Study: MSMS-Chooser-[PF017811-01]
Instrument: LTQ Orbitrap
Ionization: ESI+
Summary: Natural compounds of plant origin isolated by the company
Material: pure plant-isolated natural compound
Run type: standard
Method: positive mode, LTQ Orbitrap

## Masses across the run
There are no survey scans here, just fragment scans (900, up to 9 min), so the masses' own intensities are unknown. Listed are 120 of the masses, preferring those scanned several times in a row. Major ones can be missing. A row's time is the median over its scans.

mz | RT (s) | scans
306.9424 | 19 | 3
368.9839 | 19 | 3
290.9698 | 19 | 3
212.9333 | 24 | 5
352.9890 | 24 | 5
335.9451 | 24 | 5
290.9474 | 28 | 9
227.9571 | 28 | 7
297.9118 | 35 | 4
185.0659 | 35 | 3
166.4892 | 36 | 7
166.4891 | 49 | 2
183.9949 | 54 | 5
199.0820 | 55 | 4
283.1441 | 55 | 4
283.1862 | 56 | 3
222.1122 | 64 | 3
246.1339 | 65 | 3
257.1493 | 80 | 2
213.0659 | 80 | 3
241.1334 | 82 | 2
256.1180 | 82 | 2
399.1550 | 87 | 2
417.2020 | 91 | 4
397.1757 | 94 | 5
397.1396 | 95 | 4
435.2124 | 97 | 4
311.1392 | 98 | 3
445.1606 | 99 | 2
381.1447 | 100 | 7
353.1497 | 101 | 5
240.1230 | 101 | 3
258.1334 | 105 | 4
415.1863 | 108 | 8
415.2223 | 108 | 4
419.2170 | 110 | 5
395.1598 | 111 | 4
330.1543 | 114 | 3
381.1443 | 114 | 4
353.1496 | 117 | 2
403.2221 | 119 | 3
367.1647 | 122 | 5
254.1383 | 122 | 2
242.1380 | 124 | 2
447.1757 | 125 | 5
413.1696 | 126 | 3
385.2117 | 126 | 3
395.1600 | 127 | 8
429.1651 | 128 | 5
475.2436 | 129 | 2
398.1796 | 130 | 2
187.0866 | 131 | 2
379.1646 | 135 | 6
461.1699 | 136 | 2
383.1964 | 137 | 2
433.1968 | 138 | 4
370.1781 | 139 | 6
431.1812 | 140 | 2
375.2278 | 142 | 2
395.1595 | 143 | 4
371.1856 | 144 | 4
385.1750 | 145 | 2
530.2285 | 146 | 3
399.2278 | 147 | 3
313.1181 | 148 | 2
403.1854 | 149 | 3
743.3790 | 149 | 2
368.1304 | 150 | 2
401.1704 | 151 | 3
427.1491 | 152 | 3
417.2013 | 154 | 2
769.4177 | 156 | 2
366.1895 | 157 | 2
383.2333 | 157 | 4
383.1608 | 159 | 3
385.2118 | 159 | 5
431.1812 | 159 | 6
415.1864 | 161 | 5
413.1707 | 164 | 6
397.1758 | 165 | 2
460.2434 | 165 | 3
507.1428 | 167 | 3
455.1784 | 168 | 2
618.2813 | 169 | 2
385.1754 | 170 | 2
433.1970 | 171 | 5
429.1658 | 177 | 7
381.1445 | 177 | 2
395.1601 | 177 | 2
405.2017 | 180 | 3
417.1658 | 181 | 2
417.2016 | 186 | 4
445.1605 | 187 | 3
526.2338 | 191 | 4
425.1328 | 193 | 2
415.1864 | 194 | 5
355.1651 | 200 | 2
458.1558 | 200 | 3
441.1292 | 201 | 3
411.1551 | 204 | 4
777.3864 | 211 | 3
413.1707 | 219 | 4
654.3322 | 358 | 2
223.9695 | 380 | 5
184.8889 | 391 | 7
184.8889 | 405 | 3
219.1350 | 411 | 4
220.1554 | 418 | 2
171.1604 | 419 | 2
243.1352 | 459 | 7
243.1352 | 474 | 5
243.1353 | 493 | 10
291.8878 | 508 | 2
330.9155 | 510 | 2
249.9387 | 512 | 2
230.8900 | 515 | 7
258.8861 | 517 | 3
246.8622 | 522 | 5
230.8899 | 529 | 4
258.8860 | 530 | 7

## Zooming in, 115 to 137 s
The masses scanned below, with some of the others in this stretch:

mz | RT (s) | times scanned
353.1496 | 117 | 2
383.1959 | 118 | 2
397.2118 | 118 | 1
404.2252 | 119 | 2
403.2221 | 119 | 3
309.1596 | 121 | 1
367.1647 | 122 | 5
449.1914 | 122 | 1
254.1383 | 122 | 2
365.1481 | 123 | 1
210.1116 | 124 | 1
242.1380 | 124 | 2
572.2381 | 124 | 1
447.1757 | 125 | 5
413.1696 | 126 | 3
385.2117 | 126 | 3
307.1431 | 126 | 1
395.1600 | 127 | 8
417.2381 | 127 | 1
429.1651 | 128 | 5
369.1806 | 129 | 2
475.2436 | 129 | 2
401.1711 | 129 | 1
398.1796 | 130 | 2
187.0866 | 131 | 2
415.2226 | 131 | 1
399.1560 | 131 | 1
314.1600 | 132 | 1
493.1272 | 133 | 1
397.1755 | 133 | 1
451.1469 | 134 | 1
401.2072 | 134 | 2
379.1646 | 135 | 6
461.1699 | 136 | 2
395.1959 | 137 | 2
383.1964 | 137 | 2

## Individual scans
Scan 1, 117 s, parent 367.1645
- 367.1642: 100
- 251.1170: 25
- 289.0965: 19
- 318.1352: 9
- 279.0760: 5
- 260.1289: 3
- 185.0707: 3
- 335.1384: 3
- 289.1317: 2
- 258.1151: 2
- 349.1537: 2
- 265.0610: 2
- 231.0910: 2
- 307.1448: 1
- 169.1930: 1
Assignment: Ion C21H23N2O4+, likely [M+H]+ of C21H22N2O4; structure open. (p = 0.74).
Annotated peaks:
- 367.1642 C21H23N2O4+ (precursor)
- 349.1537 C21H21N2O3+ (H2O lost)
- 335.1384 C20H19N2O3+ (CH4O lost)
- 318.1352 C20H18N2O2+•
- 307.1448 C19H19N2O2+ (C2H4O2 lost)
- 289.0965 C18H13N2O2+
- 279.0760 C16H11N2O3+ (C5H12O lost)
- 265.0610 C15H9N2O3+ (C6H14O lost)
- 260.1289 C15H18NO3+ (C6H5NO lost)
- 251.1170 C16H15N2O+ (C5H8O3 lost)
- 231.0910 C16H11N2+ (C5H12O4 lost)
- 185.0707 C11H9N2O+ (C10H14O3 lost)

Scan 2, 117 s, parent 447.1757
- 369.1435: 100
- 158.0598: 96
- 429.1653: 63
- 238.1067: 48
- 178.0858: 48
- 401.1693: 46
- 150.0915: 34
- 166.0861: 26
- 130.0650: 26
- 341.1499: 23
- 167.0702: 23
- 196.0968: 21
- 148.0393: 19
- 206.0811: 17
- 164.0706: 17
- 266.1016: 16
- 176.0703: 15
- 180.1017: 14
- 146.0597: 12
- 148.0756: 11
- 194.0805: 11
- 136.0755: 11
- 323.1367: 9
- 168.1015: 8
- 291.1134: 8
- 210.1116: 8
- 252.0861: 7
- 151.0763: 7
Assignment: Ion C22H27N2O8+, likely [M+H]+ of C22H26N2O8; structure open. (p = 0.98).
Annotated peaks:
- 429.1653 C22H25N2O7+ (H2O lost)
- 401.1693 C21H25N2O6+ (CH2O2 lost)
- 369.1435 C20H21N2O5+ (C2H6O3 lost)
- 341.1499 C19H21N2O4+ (C3H6O4 lost)
- 266.1016 C13H16NO5+ (C9H11NO3 lost)
- 252.0861 C12H14NO5+ (C10H13NO3 lost)
- 238.1067 C12H16NO4+
- 210.1116 C11H16NO3+
- 206.0811 C11H12NO3+
- 196.0968 C10H14NO3+
- 194.0805 C10H12NO3+
- 180.1017 C10H14NO2+
- 178.0858 C10H12NO2+
- 176.0703 C10H10NO2+
- 168.1015 C9H14NO2+
- 167.0702 C9H11O3+
- 166.0861 C9H12NO2+
- 164.0706 C9H10NO2+
- 158.0598 C10H8NO+
- 150.0915 C9H12NO+
- 148.0756 C9H10NO+
- 148.0393 C8H6NO2+
- 146.0597 C9H8NO+
- 136.0755 C8H10NO+
- 130.0650 C9H8N+
Candidates for C22H26N2O8 [M+H]+, with the chance of each:
- 0.11 COC=C(C(=O)OC)C1CC(=O)N(CCC2(O)C(=O)Nc3ccccc32)CC1CC(=O)O (in silico)
- 0.08 COC(=O)CC1=CN(CCC2(O)C(=O)Nc3ccccc32)CC(CC(=O)O)C1CC(=O)O (in silico)
- 0.81 none of these

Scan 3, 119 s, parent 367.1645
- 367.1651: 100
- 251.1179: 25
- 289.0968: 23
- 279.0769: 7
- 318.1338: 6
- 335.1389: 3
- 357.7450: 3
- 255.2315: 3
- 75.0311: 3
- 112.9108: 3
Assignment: Ion C21H23N2O4+, likely [M+H]+ of C21H22N2O4; structure open. (p = 0.72).
Annotated peaks:
- 367.1651 C21H23N2O4+ (precursor)
- 335.1389 C20H19N2O3+ (CH4O lost)
- 289.0968 C18H13N2O2+
- 279.0769 C16H11N2O3+ (C5H12O lost)
- 251.1179 C16H15N2O+ (C5H8O3 lost)

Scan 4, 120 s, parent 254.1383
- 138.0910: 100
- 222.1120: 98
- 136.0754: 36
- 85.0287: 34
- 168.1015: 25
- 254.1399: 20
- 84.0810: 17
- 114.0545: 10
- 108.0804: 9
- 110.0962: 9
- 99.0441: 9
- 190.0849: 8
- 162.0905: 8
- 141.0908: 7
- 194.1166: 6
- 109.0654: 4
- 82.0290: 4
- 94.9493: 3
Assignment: Neutral losses: CH4O to 222.1120. Candidate ion formulas, none certain: C13H20NO4+ 0.88. Assuming C13H20NO4+: assigned ions: 222.1120 C12H16NO3+, 194.1166 C11H16NO2+, 168.1015 C9H14NO2+, 162.0905 C10H12NO+, 141.0908 C8H13O2+, 138.0910 C8H12NO+, 136.0754 C8H10NO+, 114.0545 C5H8NO2+, 110.0962 C7H12N+, 109.0654 C7H9O+, 108.0804 C7H10N+, 99.0441 C5H7O2+, 85.0287 C4H5O2+, 84.0810 C5H10N+, 82.0290 C4H4NO+. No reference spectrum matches.

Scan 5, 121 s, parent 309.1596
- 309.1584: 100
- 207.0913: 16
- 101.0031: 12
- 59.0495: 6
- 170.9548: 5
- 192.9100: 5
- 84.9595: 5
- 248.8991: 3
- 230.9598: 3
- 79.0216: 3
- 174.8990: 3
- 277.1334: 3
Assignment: Best ion formula, uncertain: C19H21N2O2+.

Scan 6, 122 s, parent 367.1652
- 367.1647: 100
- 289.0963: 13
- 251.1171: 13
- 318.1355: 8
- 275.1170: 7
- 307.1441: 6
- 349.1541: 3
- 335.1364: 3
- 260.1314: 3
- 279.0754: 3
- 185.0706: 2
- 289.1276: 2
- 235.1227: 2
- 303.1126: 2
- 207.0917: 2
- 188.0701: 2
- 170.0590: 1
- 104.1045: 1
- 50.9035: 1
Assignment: Ion C21H23N2O4+, likely [M+H]+ of C21H22N2O4; structure open. (p = 0.71).
Annotated peaks:
- 367.1647 C21H23N2O4+ (precursor)
- 349.1541 C21H21N2O3+ (H2O lost)
- 318.1355 C20H18N2O2+•
- 307.1441 C19H19N2O2+ (C2H4O2 lost)
- 303.1126 C19H15N2O2+
- 289.0963 C18H13N2O2+
- 279.0754 C16H11N2O3+ (C5H12O lost)
- 275.1170 C18H15N2O+ (C3H8O3 lost)
- 260.1314 C18H16N2+•
- 251.1171 C16H15N2O+ (C5H8O3 lost)
- 235.1227 C16H15N2+ (C5H8O4 lost)
- 207.0917 C14H11N2+ (C7H12O4 lost)
- 188.0701 C11H10NO2+ (C10H13NO2 lost)
- 185.0706 C11H9N2O+ (C10H14O3 lost)
- 170.0590 C11H8NO+ (C10H15NO3 lost)

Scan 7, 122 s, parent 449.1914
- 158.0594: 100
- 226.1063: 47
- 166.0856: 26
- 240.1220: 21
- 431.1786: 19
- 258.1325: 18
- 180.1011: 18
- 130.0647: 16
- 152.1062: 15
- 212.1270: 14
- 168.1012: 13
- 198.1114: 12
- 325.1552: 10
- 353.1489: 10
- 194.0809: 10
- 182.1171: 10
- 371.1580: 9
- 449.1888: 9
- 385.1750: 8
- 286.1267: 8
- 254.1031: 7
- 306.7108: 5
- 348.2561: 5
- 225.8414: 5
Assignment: Candidate ion formulas, none certain: C22H29N2O8+ 0.86. Top candidate: [M+H]+ of C22H28N2O8. Assuming C22H29N2O8+: assigned ions: 385.1750 C21H25N2O5+, 353.1489 C20H21N2O4+, 325.1552 C19H21N2O3+, 258.1325 C12H20NO5+, 254.1031 C12H16NO5+, 240.1220 C12H18NO4+, 226.1063 C11H16NO4+, 212.1270 C11H18NO3+, 198.1114 C10H16NO3+, 194.0809 C10H12NO3+, 182.1171 C10H16NO2+, 180.1011 C10H14NO2+, 168.1012 C9H14NO2+, 166.0856 C9H12NO2+, 158.0594 C10H8NO+, 152.1062 C9H14NO+, 130.0647 C9H8N+. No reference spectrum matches.

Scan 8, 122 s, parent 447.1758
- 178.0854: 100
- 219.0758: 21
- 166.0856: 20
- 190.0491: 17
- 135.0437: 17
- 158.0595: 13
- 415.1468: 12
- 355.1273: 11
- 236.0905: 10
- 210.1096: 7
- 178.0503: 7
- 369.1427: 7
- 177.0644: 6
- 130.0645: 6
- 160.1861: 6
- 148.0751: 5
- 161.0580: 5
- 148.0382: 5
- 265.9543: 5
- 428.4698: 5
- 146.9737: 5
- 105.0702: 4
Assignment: Best ion formula, uncertain: C22H27N2O8+. A better scan would help confirm this. (p = 0.87).
Annotated peaks:
- 369.1427 C20H21N2O5+ (C2H6O3 lost)
- 355.1273 C19H19N2O5+ (C3H8O3 lost)
- 236.0905 C12H14NO4+
- 219.0758 C11H11N2O3+
- 190.0491 C10H8NO3+
- 178.0854 C10H12NO2+
- 178.0503 C9H8NO3+
- 166.0856 C9H12NO2+
- 158.0595 C10H8NO+
- 148.0751 C9H10NO+
- 135.0437 C8H7O2+
- 130.0645 C9H8N+
- 105.0702 C8H9+

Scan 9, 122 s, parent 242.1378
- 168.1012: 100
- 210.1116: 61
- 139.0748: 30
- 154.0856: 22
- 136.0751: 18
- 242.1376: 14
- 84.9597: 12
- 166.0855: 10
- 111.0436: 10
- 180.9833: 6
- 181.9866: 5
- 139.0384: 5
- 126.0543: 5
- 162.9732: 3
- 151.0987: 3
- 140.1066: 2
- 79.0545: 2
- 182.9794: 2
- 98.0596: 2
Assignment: Composition C12H20NO4+; not identified further. (p = 0.97).
Annotated peaks:
- 242.1376 C12H20NO4+ (precursor)
- 210.1116 C11H16NO3+ (CH4O lost)
- 168.1012 C9H14NO2+ (C3H6O2 lost)
- 166.0855 C9H12NO2+ (C3H8O2 lost)
- 154.0856 C8H12NO2+ (C4H8O2 lost)
- 139.0748 C8H11O2+ (C4H9NO2 lost)
- 139.0384 C7H7O3+ (C5H13NO lost)
- 136.0751 C8H10NO+ (C4H10O3 lost)
- 126.0543 C6H8NO2+ (C6H12O2 lost)
- 111.0436 C6H7O2+ (C6H13NO2 lost)

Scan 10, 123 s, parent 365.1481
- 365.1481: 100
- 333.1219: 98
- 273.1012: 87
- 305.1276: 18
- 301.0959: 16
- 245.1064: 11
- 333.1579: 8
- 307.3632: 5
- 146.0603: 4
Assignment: Composition C21H21N2O4+; not identified further. (p = 0.98).
Annotated peaks:
- 365.1481 C21H21N2O4+ (precursor)
- 333.1219 C20H17N2O3+ (CH4O lost)
- 305.1276 C19H17N2O2+ (C2H4O2 lost)
- 301.0959 C19H13N2O2+
- 273.1012 C18H13N2O+ (C3H8O3 lost)
- 245.1064 C17H13N2+ (C4H8O4 lost)
- 146.0603 C9H8NO+

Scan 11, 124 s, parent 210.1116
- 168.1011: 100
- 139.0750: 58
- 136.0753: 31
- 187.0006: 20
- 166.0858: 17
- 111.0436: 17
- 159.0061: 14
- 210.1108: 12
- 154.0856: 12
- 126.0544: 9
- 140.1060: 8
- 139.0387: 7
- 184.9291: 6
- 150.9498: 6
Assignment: Neutral losses: C2H2O to 168.1011. Candidate ion formulas, none certain: C11H16NO3+ 0.35. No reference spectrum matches.

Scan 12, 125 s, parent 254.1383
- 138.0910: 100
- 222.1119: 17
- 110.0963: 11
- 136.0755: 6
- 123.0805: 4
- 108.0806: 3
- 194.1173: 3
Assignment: Neutral losses: CH4O to 222.1119. Candidate ion formulas, none certain: C13H20NO4+ 0.86. Assuming C13H20NO4+: fragments: 222.1119 C12H16NO3+, 138.0910 C8H12NO+, 136.0755 C8H10NO+, 110.0963 C7H12N+. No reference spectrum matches.

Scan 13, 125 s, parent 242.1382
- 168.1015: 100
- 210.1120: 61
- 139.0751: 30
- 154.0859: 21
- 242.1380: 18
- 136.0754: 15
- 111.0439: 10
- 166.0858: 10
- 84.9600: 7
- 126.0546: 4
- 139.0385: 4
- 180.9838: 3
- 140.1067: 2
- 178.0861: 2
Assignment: Composition C12H20NO4+; not identified further. (p = 0.97).
Annotated peaks:
- 242.1380 C12H20NO4+ (precursor)
- 210.1120 C11H16NO3+ (CH4O lost)
- 168.1015 C9H14NO2+ (C3H6O2 lost)
- 166.0858 C9H12NO2+ (C3H8O2 lost)
- 154.0859 C8H12NO2+ (C4H8O2 lost)
- 139.0751 C8H11O2+ (C4H9NO2 lost)
- 139.0385 C7H7O3+ (C5H13NO lost)
- 136.0754 C8H10NO+ (C4H10O3 lost)
- 126.0546 C6H8NO2+ (C6H12O2 lost)
- 111.0439 C6H7O2+ (C6H13NO2 lost)

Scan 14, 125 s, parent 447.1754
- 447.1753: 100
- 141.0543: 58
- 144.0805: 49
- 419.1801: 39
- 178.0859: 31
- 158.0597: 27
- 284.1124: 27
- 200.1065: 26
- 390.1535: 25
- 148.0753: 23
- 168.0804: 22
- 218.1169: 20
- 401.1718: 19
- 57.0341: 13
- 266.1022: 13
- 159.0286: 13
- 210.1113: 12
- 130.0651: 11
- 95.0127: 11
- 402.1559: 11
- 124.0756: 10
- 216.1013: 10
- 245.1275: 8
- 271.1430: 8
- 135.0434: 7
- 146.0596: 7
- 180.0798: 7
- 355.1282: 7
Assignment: Best ion formula, uncertain: C22H27N2O8+. (p = 0.65).
Annotated peaks:
- 447.1753 C22H27N2O8+ (precursor)
- 419.1801 C21H27N2O7+ (CO lost)
- 402.1559 C21H24NO7+ (CH3NO lost)
- 401.1718 C21H25N2O6+ (CH2O2 lost)
- 390.1535 C20H24NO7+ (C2H3NO lost)
- 355.1282 C19H19N2O5+ (C3H8O3 lost)
- 284.1124 C13H18NO6+ (C9H9NO2 lost)
- 271.1430 C16H19N2O2+ (C6H8O6 lost)
- 266.1022 C13H16NO5+ (C9H11NO3 lost)
- 245.1275 C14H17N2O2+
- 218.1169 C13H16NO2+
- 216.1013 C13H14NO2+
- 210.1113 C11H16NO3+
- 200.1065 C13H14NO+
- 180.0798 C13H10N+
- 178.0859 C10H12NO2+
- 168.0804 C12H10N+
- 159.0286 C6H7O5+
- 158.0597 C10H8NO+
- 148.0753 C9H10NO+
- 146.0596 C9H8NO+
- 144.0805 C10H10N+
- 141.0543 C7H9O3+
- 135.0434 C8H7O2+
- 130.0651 C9H8N+
- 124.0756 C7H10NO+
- 95.0127 C5H3O2+
- 57.0341 C3H5O+

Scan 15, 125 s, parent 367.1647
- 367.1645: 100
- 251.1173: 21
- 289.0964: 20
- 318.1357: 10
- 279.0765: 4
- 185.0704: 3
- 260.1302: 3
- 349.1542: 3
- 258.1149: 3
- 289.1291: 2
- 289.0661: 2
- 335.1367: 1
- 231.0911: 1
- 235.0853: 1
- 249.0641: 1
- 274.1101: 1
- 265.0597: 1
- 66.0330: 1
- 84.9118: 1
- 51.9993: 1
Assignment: Ion C21H23N2O4+, likely [M+H]+ of C21H22N2O4; structure open. (p = 0.73).
Annotated peaks:
- 367.1645 C21H23N2O4+ (precursor)
- 349.1542 C21H21N2O3+ (H2O lost)
- 318.1357 C20H18N2O2+•
- 289.0964 C18H13N2O2+
- 279.0765 C16H11N2O3+ (C5H12O lost)
- 265.0597 C15H9N2O3+ (C6H14O lost)
- 260.1302 C18H16N2+•
- 258.1149 C18H14N2+•
- 251.1173 C16H15N2O+ (C5H8O3 lost)
- 235.0853 C15H11N2O+ (C6H12O3 lost)
- 231.0911 C16H11N2+ (C5H12O4 lost)
- 185.0704 C11H9N2O+ (C10H14O3 lost)

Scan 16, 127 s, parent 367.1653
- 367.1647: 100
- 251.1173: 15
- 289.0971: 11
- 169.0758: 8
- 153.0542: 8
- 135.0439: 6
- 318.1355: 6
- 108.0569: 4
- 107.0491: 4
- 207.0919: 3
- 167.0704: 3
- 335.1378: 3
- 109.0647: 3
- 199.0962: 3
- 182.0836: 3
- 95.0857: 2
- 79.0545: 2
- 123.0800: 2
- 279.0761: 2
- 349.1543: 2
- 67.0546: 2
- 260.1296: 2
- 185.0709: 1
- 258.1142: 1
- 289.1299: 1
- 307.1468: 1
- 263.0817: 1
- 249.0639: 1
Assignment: Ion C21H23N2O4+, likely [M+H]+ of C21H22N2O4; structure open. (p = 0.84).
Annotated peaks:
- 367.1647 C21H23N2O4+ (precursor)
- 349.1543 C21H21N2O3+ (H2O lost)
- 335.1378 C20H19N2O3+ (CH4O lost)
- 318.1355 C20H18N2O2+•
- 289.0971 C18H13N2O2+
- 279.0761 C16H11N2O3+ (C5H12O lost)
- 263.0817 C16H11N2O2+ (C5H12O2 lost)
- 260.1296 C18H16N2+•
- 251.1173 C16H15N2O+ (C5H8O3 lost)
- 207.0919 C14H11N2+ (C7H12O4 lost)
- 199.0962 C10H15O4+ (C11H8N2 lost)
- 185.0709 C11H9N2O+ (C10H14O3 lost)
- 182.0836 C12H10N2+•
- 169.0758 C11H9N2+ (C10H14O4 lost)
- 167.0704 C9H11O3+
- 153.0542 C8H9O3+
- 135.0439 C8H7O2+
- 123.0800 C8H11O+
- 109.0647 C7H9O+
- 108.0569 C7H8O+•
- 107.0491 C7H7O+
- 95.0857 C7H11+
- 79.0545 C6H7+
- 67.0546 C5H7+
Candidates for C21H22N2O4 [M+H]+, with the chance of each:
- 0.39 COC(=O)C1=COC(C)C(CO)C1Cc1nccc2c1[nH]c1ccccc12
- 0.04 COC(=O)C1=COC(C)C(C)C1C(O)c1nccc2c1[nH]c1ccccc12 (in silico)
- 0.03 CCC1C[n+]2ccc3c([nH]c4ccccc43)c2C(O)C1C(=COC)C(=O)[O-] (in silico)
- 0.03 COC(=O)C1=COC(C)C2C[N+]3([O-])C=Cc4c([nH]c5ccccc45)C3CC12 (in silico)
- 0.51 none of these

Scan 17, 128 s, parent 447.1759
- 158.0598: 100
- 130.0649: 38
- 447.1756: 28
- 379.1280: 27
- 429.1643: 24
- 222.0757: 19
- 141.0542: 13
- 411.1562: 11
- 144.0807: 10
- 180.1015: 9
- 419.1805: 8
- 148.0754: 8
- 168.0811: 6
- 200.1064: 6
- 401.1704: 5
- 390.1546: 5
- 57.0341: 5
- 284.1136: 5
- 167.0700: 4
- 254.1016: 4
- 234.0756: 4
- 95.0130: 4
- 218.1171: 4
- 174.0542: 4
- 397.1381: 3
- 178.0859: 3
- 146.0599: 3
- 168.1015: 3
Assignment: Best ion formula, uncertain: C22H27N2O8+. (p = 0.90).
Annotated peaks:
- 447.1756 C22H27N2O8+ (precursor)
- 429.1643 C22H25N2O7+ (H2O lost)
- 419.1805 C21H27N2O7+ (CO lost)
- 411.1562 C22H23N2O6+ (2 H2O lost)
- 401.1704 C21H25N2O6+ (CH2O2 lost)
- 390.1546 C20H24NO7+ (C2H3NO lost)
- 379.1280 C21H19N2O5+
- 284.1136 C13H18NO6+ (C9H9NO2 lost)
- 254.1016 C12H16NO5+ (C10H11NO3 lost)
- 222.0757 C11H12NO4+
- 200.1064 C13H14NO+
- 180.1015 C10H14NO2+
- 168.0811 C12H10N+
- 167.0700 C9H11O3+
- 158.0598 C10H8NO+
- 148.0754 C9H10NO+
- 144.0807 C10H10N+
- 141.0542 C7H9O3+
- 130.0649 C9H8N+
- 57.0341 C3H5O+

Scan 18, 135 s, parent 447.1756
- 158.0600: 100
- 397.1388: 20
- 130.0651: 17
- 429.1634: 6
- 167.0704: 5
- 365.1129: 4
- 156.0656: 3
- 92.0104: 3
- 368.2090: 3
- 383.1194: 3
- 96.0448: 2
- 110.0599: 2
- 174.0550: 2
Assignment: Best ion formula, uncertain: C22H27N2O8+. A better scan would help confirm this. (p = 0.87).
Annotated peaks:
- 429.1634 C22H25N2O7+ (H2O lost)
- 397.1388 C21H21N2O6+
- 365.1129 C20H17N2O5+
- 167.0704 C9H11O3+
- 158.0600 C10H8NO+
- 130.0651 C9H8N+

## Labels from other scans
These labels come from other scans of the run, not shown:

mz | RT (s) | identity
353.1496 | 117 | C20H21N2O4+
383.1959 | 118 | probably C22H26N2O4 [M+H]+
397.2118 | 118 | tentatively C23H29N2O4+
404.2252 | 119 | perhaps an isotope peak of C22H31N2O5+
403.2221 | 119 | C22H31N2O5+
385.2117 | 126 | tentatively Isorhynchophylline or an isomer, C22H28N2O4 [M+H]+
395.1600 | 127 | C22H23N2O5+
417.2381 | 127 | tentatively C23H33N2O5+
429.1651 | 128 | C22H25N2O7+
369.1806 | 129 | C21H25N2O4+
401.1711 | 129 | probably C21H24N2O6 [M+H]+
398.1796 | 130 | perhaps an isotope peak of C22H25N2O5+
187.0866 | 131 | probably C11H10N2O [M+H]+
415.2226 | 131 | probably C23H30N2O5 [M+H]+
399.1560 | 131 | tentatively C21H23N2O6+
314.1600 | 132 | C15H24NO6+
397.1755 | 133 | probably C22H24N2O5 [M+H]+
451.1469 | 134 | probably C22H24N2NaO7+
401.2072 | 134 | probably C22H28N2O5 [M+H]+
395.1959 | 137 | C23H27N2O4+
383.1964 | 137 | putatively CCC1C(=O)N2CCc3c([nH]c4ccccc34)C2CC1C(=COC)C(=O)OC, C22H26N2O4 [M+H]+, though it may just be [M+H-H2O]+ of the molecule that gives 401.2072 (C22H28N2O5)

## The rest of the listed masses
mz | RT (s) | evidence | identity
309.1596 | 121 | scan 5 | tentatively C19H21N2O2+
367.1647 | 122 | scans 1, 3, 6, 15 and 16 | probably C21H22N2O4 [M+H]+
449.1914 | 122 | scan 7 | not assigned
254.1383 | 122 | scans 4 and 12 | not assigned
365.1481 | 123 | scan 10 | C21H21N2O4+
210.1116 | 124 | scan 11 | not assigned
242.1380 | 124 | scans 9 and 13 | C12H20NO4+
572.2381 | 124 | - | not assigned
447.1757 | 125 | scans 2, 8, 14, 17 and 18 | probably C22H26N2O8 [M+H]+
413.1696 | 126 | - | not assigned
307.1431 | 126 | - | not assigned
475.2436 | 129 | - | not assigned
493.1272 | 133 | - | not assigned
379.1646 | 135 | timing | probably [M+H-H2O]+ of the molecule that gives 397.1755 (C22H24N2O5)
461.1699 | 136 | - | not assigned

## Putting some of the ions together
- At 133 s, 2 masses probably come from one molecule, C22H24N2O5: 397.1755 [M+H]+ and 379.1646 [M+H-H2O]+.